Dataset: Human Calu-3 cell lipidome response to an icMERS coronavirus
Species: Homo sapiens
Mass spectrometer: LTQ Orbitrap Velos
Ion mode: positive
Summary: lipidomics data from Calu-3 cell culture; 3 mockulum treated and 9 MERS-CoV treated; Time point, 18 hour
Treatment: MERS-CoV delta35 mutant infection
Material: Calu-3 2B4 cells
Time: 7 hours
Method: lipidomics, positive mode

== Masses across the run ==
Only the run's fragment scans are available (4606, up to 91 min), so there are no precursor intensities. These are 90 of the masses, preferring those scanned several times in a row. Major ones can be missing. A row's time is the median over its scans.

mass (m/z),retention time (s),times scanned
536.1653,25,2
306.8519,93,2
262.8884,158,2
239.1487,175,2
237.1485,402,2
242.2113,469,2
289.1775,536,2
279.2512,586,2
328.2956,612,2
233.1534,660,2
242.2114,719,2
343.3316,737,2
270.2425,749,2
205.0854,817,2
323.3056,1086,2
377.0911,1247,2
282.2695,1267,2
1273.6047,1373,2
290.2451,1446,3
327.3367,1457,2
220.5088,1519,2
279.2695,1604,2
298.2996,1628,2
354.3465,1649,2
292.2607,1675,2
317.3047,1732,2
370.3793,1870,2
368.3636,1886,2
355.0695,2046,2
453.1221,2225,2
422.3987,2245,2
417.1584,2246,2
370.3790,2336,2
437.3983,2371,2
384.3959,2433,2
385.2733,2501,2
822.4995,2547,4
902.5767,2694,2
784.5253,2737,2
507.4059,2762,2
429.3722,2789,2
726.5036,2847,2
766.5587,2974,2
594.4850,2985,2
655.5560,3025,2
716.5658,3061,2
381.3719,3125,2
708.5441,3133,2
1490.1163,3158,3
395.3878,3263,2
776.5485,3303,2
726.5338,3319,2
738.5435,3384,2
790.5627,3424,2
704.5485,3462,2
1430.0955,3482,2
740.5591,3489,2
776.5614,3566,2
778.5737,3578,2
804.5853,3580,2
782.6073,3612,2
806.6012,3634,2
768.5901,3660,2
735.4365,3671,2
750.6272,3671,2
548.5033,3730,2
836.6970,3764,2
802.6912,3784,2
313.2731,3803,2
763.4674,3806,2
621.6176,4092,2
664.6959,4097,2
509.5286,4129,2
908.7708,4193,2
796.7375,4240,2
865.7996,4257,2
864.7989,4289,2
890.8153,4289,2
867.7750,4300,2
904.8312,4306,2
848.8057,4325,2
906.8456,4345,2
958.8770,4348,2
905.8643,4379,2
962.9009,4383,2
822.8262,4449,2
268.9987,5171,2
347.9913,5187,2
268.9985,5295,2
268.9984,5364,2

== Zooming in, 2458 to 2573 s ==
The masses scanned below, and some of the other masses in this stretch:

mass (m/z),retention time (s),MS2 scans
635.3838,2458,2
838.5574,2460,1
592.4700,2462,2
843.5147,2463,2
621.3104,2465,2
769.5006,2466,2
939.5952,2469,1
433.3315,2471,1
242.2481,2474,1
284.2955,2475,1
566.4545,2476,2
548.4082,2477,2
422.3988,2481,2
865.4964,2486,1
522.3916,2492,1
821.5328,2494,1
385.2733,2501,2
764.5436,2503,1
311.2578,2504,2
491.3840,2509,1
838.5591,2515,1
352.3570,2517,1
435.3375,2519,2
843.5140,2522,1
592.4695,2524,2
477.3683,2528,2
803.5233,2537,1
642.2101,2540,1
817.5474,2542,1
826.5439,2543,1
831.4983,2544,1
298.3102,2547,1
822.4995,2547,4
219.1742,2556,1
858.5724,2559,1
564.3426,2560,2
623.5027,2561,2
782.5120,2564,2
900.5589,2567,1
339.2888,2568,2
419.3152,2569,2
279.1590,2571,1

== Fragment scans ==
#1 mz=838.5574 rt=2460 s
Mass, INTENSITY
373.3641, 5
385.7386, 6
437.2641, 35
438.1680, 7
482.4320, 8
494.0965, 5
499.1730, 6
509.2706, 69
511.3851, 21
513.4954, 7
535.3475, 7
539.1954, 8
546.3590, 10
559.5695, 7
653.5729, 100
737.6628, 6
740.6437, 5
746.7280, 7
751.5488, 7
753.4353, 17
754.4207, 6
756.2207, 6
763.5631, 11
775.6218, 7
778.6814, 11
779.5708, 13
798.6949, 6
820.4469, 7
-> Ion formula probably C46H81NO10P+. A better scan would help confirm this.

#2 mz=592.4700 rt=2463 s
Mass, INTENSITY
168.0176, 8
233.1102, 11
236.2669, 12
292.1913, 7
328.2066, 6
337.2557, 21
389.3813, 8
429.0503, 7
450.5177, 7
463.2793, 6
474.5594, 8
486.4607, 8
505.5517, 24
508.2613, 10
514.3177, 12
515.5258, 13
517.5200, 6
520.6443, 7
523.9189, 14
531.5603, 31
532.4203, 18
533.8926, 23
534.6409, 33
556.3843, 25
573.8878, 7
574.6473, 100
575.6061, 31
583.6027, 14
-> Ion formula C32H67NO6P+; adduct and structure open. A better scan would help confirm this.

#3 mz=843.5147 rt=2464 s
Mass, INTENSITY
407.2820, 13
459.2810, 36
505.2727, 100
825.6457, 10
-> Ion formula probably C46H77NaO10P+.
Peak formulas, by exact mass:
- m/z 505.2727 C28H42O6P+

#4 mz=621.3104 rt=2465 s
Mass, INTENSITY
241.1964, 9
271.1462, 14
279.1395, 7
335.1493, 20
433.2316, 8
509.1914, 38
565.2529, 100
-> Ion formula C33H51O7P2+; adduct and structure open. A better scan would help confirm this.

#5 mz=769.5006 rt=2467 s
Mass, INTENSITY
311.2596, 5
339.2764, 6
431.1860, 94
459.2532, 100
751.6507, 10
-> Ion formula probably C40H75NaO10P+. This ion alone may not settle the call.

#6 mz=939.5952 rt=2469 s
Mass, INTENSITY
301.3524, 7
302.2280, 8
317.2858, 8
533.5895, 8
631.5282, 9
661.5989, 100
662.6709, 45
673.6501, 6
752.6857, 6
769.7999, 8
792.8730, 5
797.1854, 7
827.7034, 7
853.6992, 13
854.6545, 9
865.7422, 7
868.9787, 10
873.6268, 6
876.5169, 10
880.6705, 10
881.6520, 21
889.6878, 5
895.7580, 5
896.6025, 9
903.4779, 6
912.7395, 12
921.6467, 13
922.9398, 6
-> Tentatively the lipid PI 42:5;O (C51H89O14P, [M+H-H2O]+). Confidence 0.56.
Peak formulas, by exact mass:
- m/z 673.6501 C45H85O3+
- m/z 661.5989 C39H81O7+
- m/z 631.5282 C40H71O5+

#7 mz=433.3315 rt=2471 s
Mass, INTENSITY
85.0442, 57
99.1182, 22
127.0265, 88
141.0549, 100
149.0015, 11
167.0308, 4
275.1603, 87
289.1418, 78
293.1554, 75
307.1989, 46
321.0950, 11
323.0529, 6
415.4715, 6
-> Ion formula probably C27H45O4+. A better scan would help confirm this. Much of the strong signal is not assigned to this ion.

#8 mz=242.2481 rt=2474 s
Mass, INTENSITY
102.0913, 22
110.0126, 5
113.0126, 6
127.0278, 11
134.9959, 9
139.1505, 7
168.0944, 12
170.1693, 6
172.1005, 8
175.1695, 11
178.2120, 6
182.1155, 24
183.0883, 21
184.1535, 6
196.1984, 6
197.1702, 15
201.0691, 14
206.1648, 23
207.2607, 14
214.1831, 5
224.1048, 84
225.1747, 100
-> Ion formula probably C15H32NO+. A better scan would help confirm this. Much of the strong signal is not assigned to this ion.

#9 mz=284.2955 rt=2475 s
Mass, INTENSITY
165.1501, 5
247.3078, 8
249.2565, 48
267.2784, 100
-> Ion formula probably C18H38NO+. A better scan would help confirm this.

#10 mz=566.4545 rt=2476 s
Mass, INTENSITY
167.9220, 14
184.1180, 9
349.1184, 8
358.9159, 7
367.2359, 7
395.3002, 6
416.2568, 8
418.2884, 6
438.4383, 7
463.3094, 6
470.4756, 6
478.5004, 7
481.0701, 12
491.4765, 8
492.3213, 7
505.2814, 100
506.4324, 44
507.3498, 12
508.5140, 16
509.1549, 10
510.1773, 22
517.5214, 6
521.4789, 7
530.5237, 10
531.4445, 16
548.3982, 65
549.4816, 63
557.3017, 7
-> Ion formula C30H65NO6P+; adduct and structure open. A better scan would help confirm this.

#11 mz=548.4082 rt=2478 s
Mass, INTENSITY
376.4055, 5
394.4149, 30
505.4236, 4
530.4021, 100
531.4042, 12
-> Ion formula probably C29H59NO6P+. A better scan would help confirm this.

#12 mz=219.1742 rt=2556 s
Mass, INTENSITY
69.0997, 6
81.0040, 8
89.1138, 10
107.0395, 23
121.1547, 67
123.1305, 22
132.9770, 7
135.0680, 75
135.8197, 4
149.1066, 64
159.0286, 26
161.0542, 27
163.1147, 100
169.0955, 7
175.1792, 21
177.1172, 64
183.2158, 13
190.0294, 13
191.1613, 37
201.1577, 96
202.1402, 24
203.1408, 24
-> Ion formula probably C15H23O+. A better scan would help confirm this. Much of the strong signal is not assigned to this ion.

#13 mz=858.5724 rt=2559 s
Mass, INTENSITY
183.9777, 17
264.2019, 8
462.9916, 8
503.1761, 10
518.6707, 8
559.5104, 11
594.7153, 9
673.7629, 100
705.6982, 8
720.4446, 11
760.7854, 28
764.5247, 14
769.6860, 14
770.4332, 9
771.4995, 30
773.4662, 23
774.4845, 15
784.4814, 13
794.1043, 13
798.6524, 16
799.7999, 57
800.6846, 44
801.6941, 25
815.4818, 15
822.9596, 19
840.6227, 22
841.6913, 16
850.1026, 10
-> Ion formula probably C48H81N3O8P+. This ion alone may not settle the call. Much of the strong signal is not assigned to this ion.

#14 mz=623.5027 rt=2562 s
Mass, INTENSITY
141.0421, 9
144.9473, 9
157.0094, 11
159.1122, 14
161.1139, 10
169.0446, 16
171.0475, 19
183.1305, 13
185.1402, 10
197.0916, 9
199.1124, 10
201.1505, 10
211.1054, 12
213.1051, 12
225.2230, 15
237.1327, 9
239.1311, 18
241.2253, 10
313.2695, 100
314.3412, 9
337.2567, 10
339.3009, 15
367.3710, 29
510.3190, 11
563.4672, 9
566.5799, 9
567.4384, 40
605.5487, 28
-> Ion formula C41H67O4+; adduct and structure open. A better scan would help confirm this. Much of the strong signal is not assigned to this ion.

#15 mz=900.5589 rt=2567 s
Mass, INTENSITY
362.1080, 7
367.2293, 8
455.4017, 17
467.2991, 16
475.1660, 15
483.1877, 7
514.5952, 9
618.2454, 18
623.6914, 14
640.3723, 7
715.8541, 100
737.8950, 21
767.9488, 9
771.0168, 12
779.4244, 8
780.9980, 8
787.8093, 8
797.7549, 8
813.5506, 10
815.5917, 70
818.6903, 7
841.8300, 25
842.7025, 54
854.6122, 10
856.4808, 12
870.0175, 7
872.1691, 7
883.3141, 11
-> Ion formula probably C47H83NO13P+. This ion alone may not settle the call. Much of the strong signal is not assigned to this ion.

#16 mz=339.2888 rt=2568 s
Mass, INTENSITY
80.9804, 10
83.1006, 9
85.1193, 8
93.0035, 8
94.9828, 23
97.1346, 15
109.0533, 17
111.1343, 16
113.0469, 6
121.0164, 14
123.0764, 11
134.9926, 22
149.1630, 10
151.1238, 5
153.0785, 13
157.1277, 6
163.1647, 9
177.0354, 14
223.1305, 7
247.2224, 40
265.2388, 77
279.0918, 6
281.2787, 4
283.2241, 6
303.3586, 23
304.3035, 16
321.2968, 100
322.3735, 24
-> Ion formula C21H39O3+; adduct and structure open. A better scan would help confirm this. Much of the strong signal is not assigned to this ion.

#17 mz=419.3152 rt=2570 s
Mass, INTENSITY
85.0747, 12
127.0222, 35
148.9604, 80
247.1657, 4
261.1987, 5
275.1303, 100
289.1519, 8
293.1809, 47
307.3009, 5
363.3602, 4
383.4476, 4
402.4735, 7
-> Ion formula C26H43O4+; adduct and structure open. A better scan would help confirm this. Much of the strong signal is not assigned to this ion.

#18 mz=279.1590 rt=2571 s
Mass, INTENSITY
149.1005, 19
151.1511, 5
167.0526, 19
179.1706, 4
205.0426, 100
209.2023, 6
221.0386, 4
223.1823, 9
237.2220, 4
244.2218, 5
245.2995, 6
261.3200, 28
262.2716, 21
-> Ion formula probably C16H23O4+. A better scan would help confirm this. Much of the strong signal is not assigned to this ion.

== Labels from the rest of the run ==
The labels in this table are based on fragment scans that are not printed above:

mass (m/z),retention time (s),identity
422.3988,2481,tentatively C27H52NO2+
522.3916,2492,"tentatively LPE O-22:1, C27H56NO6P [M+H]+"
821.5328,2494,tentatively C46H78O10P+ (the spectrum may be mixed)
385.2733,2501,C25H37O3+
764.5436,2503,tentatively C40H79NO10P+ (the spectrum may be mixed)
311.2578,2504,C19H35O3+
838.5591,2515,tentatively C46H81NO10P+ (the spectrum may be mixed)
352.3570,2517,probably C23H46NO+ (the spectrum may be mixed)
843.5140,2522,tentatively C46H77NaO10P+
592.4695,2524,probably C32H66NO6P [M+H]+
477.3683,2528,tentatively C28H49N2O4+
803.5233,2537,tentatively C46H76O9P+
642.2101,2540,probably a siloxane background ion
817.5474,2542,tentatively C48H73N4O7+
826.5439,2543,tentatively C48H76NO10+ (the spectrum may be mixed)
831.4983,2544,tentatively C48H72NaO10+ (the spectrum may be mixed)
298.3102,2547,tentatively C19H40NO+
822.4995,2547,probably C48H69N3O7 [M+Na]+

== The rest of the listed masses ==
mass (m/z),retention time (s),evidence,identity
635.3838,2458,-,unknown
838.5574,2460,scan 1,tentatively C46H81NO10P+
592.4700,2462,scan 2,probably C32H67NO6P+
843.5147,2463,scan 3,tentatively C46H77NaO10P+
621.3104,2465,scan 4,probably C33H51O7P2+
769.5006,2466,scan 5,tentatively C40H75NaO10P+
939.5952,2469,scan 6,"tentatively PI 42:5;O, C51H89O14P [M+H-H2O]+"
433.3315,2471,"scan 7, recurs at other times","tentatively C27H45O4+ (the spectrum may be mixed) (perhaps background, or a peak's tail)"
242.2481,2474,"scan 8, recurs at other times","tentatively C15H32NO+ (the spectrum may be mixed) (perhaps background, or a peak's tail)"
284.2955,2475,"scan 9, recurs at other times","tentatively C18H38NO+ (perhaps background, or a peak's tail)"
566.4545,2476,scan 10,probably C30H65NO6P+
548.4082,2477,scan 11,tentatively C29H59NO6P+
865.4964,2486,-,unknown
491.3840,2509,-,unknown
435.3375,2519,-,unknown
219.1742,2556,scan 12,tentatively C15H23O+ (the spectrum may be mixed)
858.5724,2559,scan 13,tentatively C48H81N3O8P+ (the spectrum may be mixed)
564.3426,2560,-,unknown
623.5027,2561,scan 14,probably C41H67O4+ (the spectrum may be mixed)
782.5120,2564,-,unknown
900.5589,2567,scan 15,tentatively C47H83NO13P+ (the spectrum may be mixed)
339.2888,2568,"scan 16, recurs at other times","probably C21H39O3+ (the spectrum may be mixed) (perhaps background, or a peak's tail)"
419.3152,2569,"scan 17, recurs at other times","probably C26H43O4+ (the spectrum may be mixed) (perhaps background, or a peak's tail)"
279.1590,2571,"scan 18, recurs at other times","tentatively C16H23O4+ (the spectrum may be mixed) (perhaps background, or a peak's tail)"